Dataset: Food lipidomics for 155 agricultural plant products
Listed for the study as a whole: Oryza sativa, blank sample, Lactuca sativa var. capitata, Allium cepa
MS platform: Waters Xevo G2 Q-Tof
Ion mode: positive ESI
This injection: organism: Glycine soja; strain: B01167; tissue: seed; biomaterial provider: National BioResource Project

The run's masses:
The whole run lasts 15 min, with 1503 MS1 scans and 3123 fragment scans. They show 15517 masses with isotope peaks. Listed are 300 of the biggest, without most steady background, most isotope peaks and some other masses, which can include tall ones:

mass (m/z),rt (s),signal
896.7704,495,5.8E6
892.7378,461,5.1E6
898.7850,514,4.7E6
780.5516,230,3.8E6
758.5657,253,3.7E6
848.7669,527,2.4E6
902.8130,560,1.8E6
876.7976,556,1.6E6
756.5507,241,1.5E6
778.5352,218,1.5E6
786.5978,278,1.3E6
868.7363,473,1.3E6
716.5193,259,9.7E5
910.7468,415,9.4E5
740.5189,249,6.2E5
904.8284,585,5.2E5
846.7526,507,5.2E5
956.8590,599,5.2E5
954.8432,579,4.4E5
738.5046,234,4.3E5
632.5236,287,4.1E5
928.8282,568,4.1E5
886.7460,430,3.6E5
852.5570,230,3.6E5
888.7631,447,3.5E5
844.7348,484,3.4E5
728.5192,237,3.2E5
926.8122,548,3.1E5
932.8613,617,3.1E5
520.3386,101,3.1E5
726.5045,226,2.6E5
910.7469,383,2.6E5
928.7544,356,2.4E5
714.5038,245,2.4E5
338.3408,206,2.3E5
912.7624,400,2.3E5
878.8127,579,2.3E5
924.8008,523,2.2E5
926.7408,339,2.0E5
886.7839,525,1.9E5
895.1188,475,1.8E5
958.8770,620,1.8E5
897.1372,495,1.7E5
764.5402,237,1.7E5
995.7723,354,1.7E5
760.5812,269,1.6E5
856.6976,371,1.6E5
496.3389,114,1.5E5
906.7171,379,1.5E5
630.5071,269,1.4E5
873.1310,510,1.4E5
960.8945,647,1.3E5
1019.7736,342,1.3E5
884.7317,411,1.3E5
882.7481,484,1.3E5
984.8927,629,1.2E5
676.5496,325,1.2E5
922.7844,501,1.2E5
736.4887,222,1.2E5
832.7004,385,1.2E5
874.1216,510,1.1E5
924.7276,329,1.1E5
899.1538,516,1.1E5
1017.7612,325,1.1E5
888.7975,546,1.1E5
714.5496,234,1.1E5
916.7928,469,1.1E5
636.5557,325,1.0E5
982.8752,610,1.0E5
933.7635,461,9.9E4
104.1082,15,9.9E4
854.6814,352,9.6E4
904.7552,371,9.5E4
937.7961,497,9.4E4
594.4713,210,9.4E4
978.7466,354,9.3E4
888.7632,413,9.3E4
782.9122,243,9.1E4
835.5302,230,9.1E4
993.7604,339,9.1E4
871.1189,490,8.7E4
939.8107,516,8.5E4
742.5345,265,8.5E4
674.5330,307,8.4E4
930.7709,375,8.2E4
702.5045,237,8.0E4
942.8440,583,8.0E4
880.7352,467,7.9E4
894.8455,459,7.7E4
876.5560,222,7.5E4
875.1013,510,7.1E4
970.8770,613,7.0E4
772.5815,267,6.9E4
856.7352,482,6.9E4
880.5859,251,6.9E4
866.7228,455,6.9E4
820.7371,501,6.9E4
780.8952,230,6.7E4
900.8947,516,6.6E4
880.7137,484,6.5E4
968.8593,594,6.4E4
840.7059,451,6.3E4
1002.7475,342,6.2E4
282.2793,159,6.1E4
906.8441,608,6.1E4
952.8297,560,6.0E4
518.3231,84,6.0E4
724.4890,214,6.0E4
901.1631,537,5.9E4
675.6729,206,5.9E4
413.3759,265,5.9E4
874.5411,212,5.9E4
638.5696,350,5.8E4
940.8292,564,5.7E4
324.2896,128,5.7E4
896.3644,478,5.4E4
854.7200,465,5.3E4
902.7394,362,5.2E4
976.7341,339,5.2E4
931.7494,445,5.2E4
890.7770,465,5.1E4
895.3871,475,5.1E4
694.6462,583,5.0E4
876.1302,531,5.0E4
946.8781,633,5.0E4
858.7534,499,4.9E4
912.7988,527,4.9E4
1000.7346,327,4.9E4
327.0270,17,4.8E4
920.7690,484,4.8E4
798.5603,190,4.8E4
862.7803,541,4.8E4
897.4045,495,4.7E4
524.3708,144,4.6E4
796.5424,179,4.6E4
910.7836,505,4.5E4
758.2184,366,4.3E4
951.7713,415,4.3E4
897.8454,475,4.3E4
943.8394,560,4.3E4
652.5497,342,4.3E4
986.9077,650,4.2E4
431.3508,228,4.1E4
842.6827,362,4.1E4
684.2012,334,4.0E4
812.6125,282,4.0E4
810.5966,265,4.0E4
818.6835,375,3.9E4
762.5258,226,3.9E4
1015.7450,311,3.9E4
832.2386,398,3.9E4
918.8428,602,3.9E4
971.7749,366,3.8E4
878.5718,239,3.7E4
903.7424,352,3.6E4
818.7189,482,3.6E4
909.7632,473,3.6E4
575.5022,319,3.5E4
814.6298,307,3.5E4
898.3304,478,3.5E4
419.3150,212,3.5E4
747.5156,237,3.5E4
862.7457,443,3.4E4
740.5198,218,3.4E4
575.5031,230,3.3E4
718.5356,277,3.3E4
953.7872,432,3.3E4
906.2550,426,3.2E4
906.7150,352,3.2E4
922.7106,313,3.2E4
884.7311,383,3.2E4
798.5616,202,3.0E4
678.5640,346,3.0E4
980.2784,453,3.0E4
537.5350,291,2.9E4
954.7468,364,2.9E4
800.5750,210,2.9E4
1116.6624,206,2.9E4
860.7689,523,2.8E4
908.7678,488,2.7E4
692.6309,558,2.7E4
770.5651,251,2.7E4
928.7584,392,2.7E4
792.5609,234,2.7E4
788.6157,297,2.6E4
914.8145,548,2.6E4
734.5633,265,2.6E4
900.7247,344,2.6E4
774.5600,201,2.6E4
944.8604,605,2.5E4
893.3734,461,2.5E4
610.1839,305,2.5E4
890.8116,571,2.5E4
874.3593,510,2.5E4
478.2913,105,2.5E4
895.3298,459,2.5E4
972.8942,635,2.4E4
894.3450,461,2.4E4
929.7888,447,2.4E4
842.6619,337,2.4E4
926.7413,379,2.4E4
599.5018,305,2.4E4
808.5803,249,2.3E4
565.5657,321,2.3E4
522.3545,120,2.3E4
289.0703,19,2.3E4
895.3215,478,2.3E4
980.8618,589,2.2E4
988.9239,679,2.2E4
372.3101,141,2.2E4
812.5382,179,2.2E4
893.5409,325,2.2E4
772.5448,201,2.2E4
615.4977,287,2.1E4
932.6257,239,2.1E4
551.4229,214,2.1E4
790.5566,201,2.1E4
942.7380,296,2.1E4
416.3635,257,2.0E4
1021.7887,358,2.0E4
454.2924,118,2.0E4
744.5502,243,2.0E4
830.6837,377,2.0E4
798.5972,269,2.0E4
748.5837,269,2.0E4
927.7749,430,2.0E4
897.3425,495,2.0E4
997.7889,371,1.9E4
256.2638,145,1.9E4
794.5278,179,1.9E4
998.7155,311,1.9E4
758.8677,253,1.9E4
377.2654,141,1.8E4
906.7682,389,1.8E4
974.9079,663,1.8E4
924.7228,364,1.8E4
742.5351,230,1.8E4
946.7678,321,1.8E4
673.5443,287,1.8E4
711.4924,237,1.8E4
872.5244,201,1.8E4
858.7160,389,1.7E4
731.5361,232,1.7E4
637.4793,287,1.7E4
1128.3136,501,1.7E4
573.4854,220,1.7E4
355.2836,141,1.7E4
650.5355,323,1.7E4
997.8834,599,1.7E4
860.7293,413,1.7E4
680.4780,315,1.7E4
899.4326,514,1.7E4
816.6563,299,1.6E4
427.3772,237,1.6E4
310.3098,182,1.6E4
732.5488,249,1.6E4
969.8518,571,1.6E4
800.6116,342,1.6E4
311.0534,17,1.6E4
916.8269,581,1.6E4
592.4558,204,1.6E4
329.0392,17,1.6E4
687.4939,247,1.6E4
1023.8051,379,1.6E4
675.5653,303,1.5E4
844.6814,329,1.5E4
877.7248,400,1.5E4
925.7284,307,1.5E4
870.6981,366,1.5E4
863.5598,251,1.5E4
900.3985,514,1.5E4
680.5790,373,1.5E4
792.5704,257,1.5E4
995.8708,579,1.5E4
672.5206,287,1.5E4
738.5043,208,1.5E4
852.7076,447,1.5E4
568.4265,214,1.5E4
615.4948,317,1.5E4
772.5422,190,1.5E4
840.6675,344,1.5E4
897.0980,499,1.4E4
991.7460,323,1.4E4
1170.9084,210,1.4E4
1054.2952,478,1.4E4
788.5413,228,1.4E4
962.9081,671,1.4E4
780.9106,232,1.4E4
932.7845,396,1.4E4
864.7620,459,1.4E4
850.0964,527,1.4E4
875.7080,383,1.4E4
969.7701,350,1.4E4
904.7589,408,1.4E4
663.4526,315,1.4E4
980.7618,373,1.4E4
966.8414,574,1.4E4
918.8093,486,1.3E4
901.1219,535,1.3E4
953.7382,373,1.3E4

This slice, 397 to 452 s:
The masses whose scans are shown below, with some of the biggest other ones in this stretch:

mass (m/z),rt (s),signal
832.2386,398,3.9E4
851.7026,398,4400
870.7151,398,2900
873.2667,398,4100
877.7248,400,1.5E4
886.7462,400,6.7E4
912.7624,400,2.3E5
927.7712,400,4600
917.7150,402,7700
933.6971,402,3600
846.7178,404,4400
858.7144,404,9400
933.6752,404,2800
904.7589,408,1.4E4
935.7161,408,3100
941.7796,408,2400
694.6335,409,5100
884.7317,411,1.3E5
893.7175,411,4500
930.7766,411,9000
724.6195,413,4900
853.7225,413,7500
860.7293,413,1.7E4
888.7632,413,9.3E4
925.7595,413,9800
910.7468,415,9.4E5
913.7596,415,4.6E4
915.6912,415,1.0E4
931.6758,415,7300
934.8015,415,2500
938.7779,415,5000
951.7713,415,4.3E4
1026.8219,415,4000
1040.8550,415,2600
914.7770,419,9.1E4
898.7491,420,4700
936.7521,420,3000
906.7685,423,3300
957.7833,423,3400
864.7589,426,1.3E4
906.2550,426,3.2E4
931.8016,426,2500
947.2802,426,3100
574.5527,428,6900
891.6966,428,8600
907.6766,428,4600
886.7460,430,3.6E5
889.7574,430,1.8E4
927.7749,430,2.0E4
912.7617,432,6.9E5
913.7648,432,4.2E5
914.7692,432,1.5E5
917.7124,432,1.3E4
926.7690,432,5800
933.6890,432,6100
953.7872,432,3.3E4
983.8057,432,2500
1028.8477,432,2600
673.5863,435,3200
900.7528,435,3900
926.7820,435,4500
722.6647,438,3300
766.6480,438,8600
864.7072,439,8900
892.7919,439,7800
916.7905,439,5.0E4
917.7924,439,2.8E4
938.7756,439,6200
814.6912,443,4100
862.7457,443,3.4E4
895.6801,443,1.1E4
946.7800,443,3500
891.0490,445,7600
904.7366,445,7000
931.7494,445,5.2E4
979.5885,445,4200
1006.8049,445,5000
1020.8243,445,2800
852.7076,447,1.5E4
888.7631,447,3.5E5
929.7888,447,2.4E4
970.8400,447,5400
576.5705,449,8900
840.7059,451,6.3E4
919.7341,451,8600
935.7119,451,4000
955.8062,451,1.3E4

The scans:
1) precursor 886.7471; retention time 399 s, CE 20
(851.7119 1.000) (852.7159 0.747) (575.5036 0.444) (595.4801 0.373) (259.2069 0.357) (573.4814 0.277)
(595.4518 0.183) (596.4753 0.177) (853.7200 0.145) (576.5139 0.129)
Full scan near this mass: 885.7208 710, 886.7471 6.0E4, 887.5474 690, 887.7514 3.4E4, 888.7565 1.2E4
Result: Composition C55H100NO7+; not identified further. Confidence 0.93.
Peak formulas, by exact mass: 259.2069 = C18H27O+; 575.5036 = C37H67O4+; 851.7119 = C55H95O6+ loss of H2O + NH3; 852.7159 = C54H94NO6+

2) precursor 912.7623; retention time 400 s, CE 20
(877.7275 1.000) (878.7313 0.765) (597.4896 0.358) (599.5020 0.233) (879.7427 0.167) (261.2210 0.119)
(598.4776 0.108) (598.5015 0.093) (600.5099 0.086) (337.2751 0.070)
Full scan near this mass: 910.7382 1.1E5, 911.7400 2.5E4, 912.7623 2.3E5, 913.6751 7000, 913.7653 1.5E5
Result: Composition C57H102NO7+; not identified further. Confidence 0.99. Class: Glycerolipids.
Peak formulas, by exact mass: 261.2210 = C18H29O+; 337.2751 = C21H37O3+; 597.4896 = C39H65O4+; 599.5020 = C39H67O4+; 877.7275 = C57H97O6+ loss of H2O + NH3; 878.7313 = C56H96NO6+

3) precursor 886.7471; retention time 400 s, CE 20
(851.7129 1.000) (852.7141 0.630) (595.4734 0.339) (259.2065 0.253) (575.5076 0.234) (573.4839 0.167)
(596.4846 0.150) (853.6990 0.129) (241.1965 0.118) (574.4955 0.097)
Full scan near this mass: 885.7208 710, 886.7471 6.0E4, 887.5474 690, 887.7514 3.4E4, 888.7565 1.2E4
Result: Composition C55H100NO7+; not identified further. Confidence 0.93.
Peak formulas, by exact mass: 241.1965 = C18H25+; 259.2065 = C18H27O+; 575.5076 = C37H67O4+; 851.7129 = C55H95O6+ loss of H2O + NH3; 852.7141 = C54H94NO6+

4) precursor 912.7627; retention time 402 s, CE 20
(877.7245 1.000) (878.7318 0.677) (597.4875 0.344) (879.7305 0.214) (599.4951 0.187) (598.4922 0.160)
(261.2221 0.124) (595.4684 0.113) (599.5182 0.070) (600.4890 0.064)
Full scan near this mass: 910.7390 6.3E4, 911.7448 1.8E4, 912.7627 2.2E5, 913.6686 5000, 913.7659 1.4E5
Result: Composition C57H102NO7+; not identified further. Confidence 0.99. Class: Glycerolipids.
Peak formulas, by exact mass: 261.2221 = C18H29O+; 597.4875 = C39H65O4+; 599.4951 = C35H67O7+; 600.4890 = C34H66NO7+; 877.7245 = C57H97O6+ loss of H2O + NH3; 878.7318 = C56H96NO6+

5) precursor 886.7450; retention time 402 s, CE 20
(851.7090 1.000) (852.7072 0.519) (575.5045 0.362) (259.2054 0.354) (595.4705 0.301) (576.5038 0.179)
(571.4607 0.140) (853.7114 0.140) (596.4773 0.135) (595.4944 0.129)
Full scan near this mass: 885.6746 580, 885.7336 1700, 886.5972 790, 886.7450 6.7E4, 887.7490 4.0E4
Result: Composition C55H100NO7+; not identified further. Confidence 0.99. Class: Glycerolipids.
Peak formulas, by exact mass: 259.2054 = C18H27O+; 571.4607 = C33H63O7+; 575.5045 = C37H67O4+; 576.5038 = C36H66NO4+; 595.4944 = C36H67O6+; 851.7090 = C55H95O6+ loss of H2O + NH3; 852.7072 = C54H94NO6+

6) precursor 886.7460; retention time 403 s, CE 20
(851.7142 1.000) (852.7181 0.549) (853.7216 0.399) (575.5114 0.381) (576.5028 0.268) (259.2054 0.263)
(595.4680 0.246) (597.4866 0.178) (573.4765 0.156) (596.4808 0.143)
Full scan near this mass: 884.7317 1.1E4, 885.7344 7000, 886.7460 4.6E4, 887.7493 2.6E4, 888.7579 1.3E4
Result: Composition C55H100NO7+; not identified further. Confidence 0.99. Class: Glycerolipids.
Peak formulas, by exact mass: 259.2054 = C18H27O+; 573.4765 = C33H65O7+; 576.5028 = C36H66NO4+; 597.4866 = C39H65O4+; 851.7142 = C55H95O6+ loss of H2O + NH3; 852.7181 = C54H94NO6+

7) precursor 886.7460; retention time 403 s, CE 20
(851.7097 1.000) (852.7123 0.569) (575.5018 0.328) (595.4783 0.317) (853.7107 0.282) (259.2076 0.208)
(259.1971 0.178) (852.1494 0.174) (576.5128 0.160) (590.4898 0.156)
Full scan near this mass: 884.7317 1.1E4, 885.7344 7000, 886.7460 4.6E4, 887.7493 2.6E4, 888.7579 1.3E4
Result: Composition C55H100NO7+; not identified further. Confidence 0.98.
Peak formulas, by exact mass: 259.2076 = C18H27O+; 575.5018 = C37H67O4+; 851.7097 = C55H95O6+ loss of H2O + NH3; 852.7123 = C54H94NO6+

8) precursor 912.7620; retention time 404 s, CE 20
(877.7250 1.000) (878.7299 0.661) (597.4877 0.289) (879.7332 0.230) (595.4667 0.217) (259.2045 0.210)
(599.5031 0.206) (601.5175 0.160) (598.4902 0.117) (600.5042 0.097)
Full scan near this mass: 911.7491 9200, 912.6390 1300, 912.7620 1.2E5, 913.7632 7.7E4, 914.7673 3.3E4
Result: Composition C57H102NO7+; not identified further. Confidence 0.99. Class: Glycerolipids.
Peak formulas, by exact mass: 597.4877 = C39H65O4+; 599.5031 = C39H67O4+; 601.5175 = C39H69O4+; 877.7250 = C57H97O6+ loss of H2O + NH3; 878.7299 = C56H96NO6+

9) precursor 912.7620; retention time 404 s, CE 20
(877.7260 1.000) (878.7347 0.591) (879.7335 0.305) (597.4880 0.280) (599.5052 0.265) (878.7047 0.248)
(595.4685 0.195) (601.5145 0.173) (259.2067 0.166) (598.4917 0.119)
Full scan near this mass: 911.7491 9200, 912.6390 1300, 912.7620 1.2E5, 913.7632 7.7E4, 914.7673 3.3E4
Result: Composition C57H102NO7+; not identified further. Confidence 0.99. Class: Glycerolipids.
Peak formulas, by exact mass: 259.2067 = C18H27O+; 597.4880 = C39H65O4+; 599.5052 = C39H67O4+; 877.7260 = C57H97O6+ loss of H2O + NH3; 878.7347 = C56H96NO6+

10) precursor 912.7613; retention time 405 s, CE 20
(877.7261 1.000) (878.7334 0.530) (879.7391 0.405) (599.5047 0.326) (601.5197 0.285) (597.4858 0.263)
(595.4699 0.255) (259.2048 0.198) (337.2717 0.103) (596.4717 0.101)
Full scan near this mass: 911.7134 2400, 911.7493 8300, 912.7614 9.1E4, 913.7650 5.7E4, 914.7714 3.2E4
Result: Composition C57H102NO7+; not identified further. Confidence 0.99. Class: Glycerolipids.
Peak formulas, by exact mass: 259.2048 = C18H27O+; 595.4699 = C39H63O4+; 597.4858 = C39H65O4+; 599.5047 = C39H67O4+; 601.5197 = C39H69O4+; 877.7261 = C57H97O6+ loss of H2O + NH3; 878.7334 = C56H96NO6+

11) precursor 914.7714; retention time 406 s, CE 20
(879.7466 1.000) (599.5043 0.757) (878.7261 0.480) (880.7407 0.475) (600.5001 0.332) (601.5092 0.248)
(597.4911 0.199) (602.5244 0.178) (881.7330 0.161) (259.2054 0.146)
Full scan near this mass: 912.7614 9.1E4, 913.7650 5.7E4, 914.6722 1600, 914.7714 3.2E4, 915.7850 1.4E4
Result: Composition C57H104NO7+; not identified further. Confidence 1.00.
Peak formulas, by exact mass: 259.2054 = C18H27O+; 597.4911 = C39H65O4+; 599.5043 = C39H67O4+; 600.5001 = C38H66NO4+; 879.7466 = C57H99O6+ loss of H2O + NH3; 880.7407 = C56H98NO6+

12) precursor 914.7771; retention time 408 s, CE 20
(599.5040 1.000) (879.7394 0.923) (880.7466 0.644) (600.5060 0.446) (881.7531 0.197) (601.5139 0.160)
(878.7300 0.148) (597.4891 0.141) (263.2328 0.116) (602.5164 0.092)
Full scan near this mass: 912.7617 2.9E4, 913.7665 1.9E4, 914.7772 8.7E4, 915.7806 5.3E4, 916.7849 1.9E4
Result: Composition C57H104NO7+; not identified further. Confidence 1.00. Class: Glycerolipids.
Peak formulas, by exact mass: 597.4891 = C39H65O4+; 599.5040 = C39H67O4+; 602.5164 = C38H68NO4+; 880.7466 = C56H98NO6+

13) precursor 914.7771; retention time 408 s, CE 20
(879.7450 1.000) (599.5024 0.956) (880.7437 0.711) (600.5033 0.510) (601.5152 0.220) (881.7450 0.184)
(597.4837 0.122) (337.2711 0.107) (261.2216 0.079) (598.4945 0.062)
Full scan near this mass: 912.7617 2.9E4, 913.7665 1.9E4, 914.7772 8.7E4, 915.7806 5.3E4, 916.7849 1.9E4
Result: Composition C57H104NO7+; not identified further. Confidence 1.00.
Peak formulas, by exact mass: 261.2216 = C18H29O+; 599.5024 = C39H67O4+; 600.5033 = C38H66NO4+; 879.7450 = C57H99O6+ loss of H2O + NH3; 880.7437 = C56H98NO6+

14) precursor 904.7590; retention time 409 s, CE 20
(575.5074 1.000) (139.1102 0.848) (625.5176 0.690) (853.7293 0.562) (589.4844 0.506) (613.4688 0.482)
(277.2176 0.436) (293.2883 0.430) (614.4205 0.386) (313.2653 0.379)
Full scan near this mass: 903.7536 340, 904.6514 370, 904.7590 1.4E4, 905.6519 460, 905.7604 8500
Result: Tentative composition C55H102NO8+. Another ion of the same compound would help confirm this. Confidence 0.59.
Peak formulas, by exact mass: 277.2176 = C18H29O2+; 575.5074 = C37H67O4+; 589.4844 = C37H65O5+; 613.4688 = C35H65O8+

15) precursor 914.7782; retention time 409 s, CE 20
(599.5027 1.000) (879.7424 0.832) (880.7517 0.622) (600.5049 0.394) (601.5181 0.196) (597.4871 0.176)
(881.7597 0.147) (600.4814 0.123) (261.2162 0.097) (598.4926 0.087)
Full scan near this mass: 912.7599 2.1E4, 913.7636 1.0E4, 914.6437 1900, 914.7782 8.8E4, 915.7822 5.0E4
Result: Composition C57H104NO7+; not identified further. Confidence 1.00. Class: Glycerolipids.
Peak formulas, by exact mass: 597.4871 = C39H65O4+; 599.5027 = C39H67O4+; 600.4814 = C34H66NO7+; 601.5181 = C39H69O4+; 879.7424 = C57H99O6+ loss of H2O + NH3

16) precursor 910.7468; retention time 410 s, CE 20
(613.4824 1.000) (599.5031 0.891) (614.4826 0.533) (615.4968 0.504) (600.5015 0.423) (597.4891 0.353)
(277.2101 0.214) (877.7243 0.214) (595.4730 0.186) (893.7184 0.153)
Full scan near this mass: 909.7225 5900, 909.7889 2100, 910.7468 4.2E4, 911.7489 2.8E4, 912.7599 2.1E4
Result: Composition C57H100NO7+; not identified further. Confidence 1.00. Class: Glycerolipids.
Peak formulas, by exact mass: 595.4730 = C39H63O4+; 597.4891 = C39H65O4+; 599.5031 = C39H67O4+; 600.5015 = C38H66NO4+; 613.4824 = C39H65O5+; 614.4826 = C38H64NO5+; 615.4968 = C39H67O5+

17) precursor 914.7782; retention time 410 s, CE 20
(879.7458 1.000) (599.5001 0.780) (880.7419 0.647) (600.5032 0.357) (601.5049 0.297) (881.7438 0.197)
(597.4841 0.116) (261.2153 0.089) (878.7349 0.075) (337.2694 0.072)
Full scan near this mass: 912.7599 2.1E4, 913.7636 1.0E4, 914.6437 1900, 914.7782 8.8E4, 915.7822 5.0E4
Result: Composition C57H104NO7+; not identified further. Confidence 1.00. Class: Glycerolipids.
Peak formulas, by exact mass: 601.5049 = C35H69O7+; 879.7458 = C57H99O6+ loss of H2O + NH3; 880.7419 = C56H98NO6+

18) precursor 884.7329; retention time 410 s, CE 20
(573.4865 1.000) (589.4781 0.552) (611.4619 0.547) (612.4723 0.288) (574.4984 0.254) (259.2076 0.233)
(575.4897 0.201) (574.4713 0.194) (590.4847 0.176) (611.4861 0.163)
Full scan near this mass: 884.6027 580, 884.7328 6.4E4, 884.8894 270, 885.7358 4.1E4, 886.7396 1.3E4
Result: Composition C55H98NO7+; not identified further. Confidence 1.00. Class: Glycerolipids.
Peak formulas, by exact mass: 259.2076 = C18H27O+; 573.4865 = C37H65O4+; 574.4713 = C32H64NO7+; 575.4897 = C33H67O7+; 590.4847 = C36H64NO5+; 611.4861 = C36H67O7+

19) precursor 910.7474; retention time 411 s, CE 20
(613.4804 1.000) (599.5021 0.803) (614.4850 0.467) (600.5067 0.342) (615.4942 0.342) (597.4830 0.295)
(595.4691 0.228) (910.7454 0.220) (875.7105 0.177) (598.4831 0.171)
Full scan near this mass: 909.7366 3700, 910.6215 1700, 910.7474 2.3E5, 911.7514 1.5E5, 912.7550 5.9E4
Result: Composition C57H100NO7+; not identified further. Confidence 1.00. Class: Glycerolipids.
Peak formulas, by exact mass: 598.4831 = C38H64NO4+; 599.5021 = C39H67O4+; 613.4804 = C39H65O5+; 875.7105 = C57H95O6+ loss of H2O + NH3; 910.7454 = C57H100NO7+ (precursor)

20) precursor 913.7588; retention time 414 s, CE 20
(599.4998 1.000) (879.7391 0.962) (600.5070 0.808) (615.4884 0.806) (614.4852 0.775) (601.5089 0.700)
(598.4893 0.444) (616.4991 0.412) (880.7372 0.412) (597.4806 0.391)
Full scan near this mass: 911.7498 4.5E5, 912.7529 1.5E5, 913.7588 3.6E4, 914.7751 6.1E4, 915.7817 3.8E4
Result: Tentative composition C57H102NO7+. What was isolated is the M+1 isotope of that ion. Confidence 0.74.

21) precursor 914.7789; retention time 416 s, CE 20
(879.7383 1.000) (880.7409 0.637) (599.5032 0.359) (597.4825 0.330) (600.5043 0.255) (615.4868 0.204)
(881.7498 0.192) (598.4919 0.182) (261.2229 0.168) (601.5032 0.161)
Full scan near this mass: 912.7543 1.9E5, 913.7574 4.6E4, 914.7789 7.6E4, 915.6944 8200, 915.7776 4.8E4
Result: Composition C57H104NO7+; not identified further. Confidence 0.98. Class: Glycerolipids.
Peak formulas, by exact mass: 261.2229 = C18H29O+; 599.5032 = C39H67O4+; 600.5043 = C38H66NO4+; 601.5032 = C35H69O7+; 880.7409 = C56H98NO6+

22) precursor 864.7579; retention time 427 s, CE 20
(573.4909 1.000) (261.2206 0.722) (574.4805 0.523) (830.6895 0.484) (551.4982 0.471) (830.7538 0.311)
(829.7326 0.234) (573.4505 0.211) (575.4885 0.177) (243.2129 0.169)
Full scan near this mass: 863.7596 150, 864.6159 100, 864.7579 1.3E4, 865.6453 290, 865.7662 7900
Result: Tentative composition C53H102NO7+. A better scan would help confirm this. Confidence 0.75.
Peak formulas, by exact mass: 243.2129 = C18H27+; 261.2206 = C18H29O+; 575.4885 = C33H67O7+; 829.7326 = C53H97O6+ loss of H2O + NH3

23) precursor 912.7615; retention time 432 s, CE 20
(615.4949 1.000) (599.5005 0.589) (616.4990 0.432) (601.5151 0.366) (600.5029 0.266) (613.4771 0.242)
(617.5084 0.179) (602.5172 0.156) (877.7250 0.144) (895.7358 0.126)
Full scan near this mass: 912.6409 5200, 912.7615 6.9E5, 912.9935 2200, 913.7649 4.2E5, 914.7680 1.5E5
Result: Composition C57H102NO7+; not identified further.

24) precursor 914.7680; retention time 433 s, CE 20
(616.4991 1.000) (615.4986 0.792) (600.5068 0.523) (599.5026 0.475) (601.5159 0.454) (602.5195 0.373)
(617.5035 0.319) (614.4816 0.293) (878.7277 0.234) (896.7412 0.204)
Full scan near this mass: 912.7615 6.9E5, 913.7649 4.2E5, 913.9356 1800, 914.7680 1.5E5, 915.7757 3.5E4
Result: Composition C57H102NO7+; not identified further. Confidence 0.93. Class: Glycerolipids. What was isolated is the M+2 isotope of that ion.

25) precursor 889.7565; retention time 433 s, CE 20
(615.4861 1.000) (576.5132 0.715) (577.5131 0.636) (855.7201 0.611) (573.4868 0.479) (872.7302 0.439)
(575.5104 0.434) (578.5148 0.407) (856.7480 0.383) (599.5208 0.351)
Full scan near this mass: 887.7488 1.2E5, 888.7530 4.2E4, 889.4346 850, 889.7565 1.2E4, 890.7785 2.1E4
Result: Formula: undetermined. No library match.

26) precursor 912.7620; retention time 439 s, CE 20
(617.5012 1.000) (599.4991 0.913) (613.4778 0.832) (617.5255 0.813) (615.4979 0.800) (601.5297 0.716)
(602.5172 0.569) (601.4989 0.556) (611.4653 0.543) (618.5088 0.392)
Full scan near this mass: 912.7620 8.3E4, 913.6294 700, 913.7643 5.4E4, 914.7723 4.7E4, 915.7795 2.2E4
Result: Composition C57H102NO7+; not identified further. Confidence 0.94. Class: Glycerolipids. A better scan would help confirm this.
Peak formulas, by exact mass: 602.5172 = C38H68NO4+; 611.4653 = C39H63O5+; 615.4979 = C39H67O5+; 618.5088 = C38H68NO5+

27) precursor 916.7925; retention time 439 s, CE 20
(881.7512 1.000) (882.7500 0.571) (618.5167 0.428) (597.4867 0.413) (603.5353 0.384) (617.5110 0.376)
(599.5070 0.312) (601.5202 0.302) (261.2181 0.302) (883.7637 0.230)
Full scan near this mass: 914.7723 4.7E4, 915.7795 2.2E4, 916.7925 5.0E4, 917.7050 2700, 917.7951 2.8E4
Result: Composition C57H106NO7+; not identified further.

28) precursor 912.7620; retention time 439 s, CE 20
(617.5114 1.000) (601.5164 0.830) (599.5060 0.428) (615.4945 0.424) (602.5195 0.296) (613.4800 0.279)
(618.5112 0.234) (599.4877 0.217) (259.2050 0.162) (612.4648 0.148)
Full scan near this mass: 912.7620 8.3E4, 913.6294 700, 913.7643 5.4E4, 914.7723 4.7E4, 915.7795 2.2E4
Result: Composition C57H102NO7+; not identified further. Confidence 0.95. Class: Glycerolipids. A better scan would help confirm this.
Peak formulas, by exact mass: 259.2050 = C18H27O+; 599.4877 = C35H67O7+; 599.5060 = C39H67O4+; 612.4648 = C38H62NO5+; 617.5114 = C39H69O5+; 618.5112 = C38H68NO5+

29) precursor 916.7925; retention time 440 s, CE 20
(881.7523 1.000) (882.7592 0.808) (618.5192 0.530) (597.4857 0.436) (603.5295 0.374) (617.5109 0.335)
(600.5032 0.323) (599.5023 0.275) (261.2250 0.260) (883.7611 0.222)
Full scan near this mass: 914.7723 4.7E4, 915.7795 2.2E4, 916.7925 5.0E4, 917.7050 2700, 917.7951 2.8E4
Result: Composition C57H106NO7+; not identified further. Confidence 1.00. Class: Glycerolipids.
Peak formulas, by exact mass: 599.5023 = C39H67O4+; 600.5032 = C38H66NO4+; 882.7592 = C56H100NO6+

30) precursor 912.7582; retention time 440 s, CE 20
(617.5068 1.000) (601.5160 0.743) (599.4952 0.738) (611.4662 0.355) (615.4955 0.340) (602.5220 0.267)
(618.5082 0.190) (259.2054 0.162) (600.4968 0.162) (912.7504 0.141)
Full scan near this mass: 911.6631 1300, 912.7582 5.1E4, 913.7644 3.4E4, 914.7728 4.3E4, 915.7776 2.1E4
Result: Tentative composition C57H102NO7+. Confidence 0.64.
Peak formulas, by exact mass: 259.2054 = C18H27O+; 599.4952 = C35H67O7+; 611.4662 = C39H63O5+

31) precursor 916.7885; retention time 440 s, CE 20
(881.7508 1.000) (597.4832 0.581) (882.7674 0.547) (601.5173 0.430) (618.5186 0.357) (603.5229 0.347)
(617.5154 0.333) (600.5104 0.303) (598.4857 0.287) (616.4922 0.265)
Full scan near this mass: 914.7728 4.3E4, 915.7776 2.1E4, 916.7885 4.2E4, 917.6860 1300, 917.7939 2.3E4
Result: Composition C57H106NO7+; not identified further. Confidence 1.00.
Peak formulas, by exact mass: 601.5173 = C39H69O4+; 603.5229 = C35H71O7+; 616.4922 = C38H66NO5+; 617.5154 = C39H69O5+

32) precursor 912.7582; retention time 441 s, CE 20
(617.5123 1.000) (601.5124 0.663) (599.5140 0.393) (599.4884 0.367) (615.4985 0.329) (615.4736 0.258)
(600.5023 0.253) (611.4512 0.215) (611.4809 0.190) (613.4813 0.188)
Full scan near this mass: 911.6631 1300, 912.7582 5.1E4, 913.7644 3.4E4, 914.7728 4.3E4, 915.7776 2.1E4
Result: Composition C57H102NO7+; not identified further. Confidence 0.95. Class: Glycerolipids. A better scan would help confirm this.
Peak formulas, by exact mass: 599.4884 = C35H67O7+; 600.5023 = C38H66NO4+; 613.4813 = C39H65O5+; 615.4985 = C39H67O5+; 617.5123 = C39H69O5+

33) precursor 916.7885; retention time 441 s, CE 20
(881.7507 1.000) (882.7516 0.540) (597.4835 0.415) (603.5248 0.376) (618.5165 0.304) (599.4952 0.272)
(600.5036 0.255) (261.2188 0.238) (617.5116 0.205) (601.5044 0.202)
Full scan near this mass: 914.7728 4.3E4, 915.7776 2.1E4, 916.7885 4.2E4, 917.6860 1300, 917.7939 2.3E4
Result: Composition C57H106NO7+; not identified further. A better scan would help confirm this. Confidence 0.97.
Peak formulas, by exact mass: 599.4952 = C35H67O7+; 600.5036 = C38H66NO4+; 601.5044 = C35H69O7+; 603.5248 = C35H71O7+; 617.5116 = C39H69O5+; 618.5165 = C38H68NO5+; 882.7516 = C56H100NO6+

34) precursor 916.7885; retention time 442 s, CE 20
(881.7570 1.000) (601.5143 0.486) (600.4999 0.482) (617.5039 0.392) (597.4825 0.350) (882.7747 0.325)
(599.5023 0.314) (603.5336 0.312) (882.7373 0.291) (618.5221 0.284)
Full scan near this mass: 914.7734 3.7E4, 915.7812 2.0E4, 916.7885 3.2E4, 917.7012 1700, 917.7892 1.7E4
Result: Tentative composition C57H106NO7+. Confidence 0.74. Class: Glycerolipids.
Peak formulas, by exact mass: 599.5023 = C39H67O4+; 600.4999 = C38H66NO4+; 603.5336 = C39H71O4+; 881.7570 = C57H101O6+ loss of H2O + NH3

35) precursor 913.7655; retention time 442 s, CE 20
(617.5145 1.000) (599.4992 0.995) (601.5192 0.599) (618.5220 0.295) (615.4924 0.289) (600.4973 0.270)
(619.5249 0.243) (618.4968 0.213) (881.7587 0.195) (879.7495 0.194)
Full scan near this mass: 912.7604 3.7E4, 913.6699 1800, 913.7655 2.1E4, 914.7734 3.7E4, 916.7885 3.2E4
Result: Tentative composition C57H102NO7+. Confidence 0.85. Class: Glycerolipids. What was isolated is the M+1 isotope of that ion.

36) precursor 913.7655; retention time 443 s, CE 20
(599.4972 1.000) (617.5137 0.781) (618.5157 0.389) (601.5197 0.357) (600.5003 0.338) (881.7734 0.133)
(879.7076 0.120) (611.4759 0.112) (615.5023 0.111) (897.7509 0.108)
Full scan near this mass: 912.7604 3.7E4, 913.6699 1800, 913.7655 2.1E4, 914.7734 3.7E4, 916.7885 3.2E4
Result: Composition C57H102NO7+; not identified further. What was isolated is the M+1 isotope of that ion. Confidence 0.95.

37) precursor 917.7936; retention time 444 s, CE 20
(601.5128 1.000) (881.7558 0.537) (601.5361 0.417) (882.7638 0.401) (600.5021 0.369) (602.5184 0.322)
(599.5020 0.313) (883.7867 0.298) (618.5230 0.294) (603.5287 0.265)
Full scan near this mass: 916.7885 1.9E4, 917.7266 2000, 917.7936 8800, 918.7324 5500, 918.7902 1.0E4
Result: Tentative composition C57H106NO7+. Confidence 0.89. Class: Glycerolipids. What was isolated is the M+1 isotope of that ion.

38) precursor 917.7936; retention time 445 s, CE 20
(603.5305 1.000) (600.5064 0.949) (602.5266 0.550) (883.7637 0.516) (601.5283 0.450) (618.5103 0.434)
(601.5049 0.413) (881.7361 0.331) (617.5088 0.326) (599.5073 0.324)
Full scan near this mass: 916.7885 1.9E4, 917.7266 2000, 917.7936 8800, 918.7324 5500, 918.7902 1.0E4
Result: Tentative composition C57H106NO7+. What was isolated is the M+1 isotope of that ion. Confidence 0.71.

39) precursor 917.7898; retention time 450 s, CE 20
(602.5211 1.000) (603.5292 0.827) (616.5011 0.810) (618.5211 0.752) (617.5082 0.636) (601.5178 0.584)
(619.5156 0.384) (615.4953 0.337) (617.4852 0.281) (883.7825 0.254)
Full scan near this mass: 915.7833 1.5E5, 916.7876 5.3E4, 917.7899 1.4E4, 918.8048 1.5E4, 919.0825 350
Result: Tentative composition C57H106NO7+. What was isolated is the M+1 isotope of that ion. Confidence 0.69.

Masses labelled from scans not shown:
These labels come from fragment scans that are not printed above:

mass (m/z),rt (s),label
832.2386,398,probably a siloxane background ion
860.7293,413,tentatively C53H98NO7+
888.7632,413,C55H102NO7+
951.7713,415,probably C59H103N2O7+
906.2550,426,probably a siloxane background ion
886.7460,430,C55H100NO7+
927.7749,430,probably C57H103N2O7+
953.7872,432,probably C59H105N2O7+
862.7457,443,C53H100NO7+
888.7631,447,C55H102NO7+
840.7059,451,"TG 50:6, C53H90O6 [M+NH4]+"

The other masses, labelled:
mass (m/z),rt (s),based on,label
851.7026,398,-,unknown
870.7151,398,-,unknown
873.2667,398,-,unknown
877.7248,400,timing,probably [M+H-H2O]+ of the molecule that gives 912.7624 (C57H98O7)
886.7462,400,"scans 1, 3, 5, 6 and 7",C55H100NO7+
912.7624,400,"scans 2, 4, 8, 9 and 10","C57H102NO7+, which with 917.7150, 933.6971 and 877.7248 fits [M+NH4]+ of C57H98O7"
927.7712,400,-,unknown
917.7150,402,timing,probably [M+Na]+ of the molecule that gives 912.7624 (C57H98O7)
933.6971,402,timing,probably [M+K]+ of the molecule that gives 912.7624 (C57H98O7)
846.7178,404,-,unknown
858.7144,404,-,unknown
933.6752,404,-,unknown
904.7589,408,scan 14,tentatively C55H102NO8+
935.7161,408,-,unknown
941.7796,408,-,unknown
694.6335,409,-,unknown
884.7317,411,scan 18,C55H98NO7+
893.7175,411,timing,probably [M+Na]+ of the molecule that gives 888.7632 (C55H98O7)
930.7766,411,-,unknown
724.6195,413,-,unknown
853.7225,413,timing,probably [M+H-H2O]+ of the molecule that gives 888.7632 (C55H98O7)
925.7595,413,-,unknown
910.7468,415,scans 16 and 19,C57H100NO7+
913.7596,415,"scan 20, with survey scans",probably an isotope peak of 910.7468
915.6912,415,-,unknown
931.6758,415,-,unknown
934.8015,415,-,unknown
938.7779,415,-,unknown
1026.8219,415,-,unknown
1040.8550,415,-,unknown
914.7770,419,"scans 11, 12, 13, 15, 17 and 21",C57H104NO7+
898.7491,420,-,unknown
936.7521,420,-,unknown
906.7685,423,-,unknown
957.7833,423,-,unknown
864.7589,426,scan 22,tentatively C53H102NO7+
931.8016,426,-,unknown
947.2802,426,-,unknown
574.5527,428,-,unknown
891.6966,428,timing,probably [M+Na]+ of the molecule that gives 886.7460 (C55H96O7)
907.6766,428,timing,probably [M+K]+ of the molecule that gives 886.7460 (C55H96O7)
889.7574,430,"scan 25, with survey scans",probably an isotope peak of 886.7460
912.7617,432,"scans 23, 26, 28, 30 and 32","probably C57H102NO7+, which with 917.7124 and 933.6890 fits [M+NH4]+ of C57H98O7"
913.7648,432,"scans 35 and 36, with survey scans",probably an isotope peak of 912.7617
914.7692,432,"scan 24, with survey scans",probably an isotope peak of 912.7617
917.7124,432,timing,probably [M+Na]+ of the molecule that gives 912.7617 (C57H98O7)
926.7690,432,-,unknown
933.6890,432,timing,probably [M+K]+ of the molecule that gives 912.7617 (C57H98O7)
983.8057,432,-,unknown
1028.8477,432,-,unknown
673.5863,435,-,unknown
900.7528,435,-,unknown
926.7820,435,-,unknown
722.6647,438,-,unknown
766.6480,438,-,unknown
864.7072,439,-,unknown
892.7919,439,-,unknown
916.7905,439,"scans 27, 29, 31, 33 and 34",probably C57H106NO7+
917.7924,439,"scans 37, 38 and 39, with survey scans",probably an isotope peak of 916.7905
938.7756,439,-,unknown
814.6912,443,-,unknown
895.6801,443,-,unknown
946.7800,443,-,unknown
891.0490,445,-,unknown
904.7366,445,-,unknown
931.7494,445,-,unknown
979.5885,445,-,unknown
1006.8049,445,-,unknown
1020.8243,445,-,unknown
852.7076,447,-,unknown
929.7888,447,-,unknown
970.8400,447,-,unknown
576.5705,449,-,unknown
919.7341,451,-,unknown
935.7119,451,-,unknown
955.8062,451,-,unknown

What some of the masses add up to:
- At 400 s, 4 masses probably come from one molecule, C57H98O7: 912.7624 [M+NH4]+, 917.7150 [M+Na]+, 933.6971 [M+K]+ and 877.7248 [M+H-H2O]+.
- At 413 s, 3 masses probably come from one molecule, C55H98O7: 888.7632 [M+NH4]+, 893.7175 [M+Na]+ and 853.7225 [M+H-H2O]+.
- At 430 s, 3 masses probably come from one molecule, C55H96O7: 886.7460 [M+NH4]+, 891.6966 [M+Na]+ and 907.6766 [M+K]+.
- At 432 s, 3 masses probably come from one molecule, C57H98O7: 912.7617 [M+NH4]+, 917.7124 [M+Na]+ and 933.6890 [M+K]+.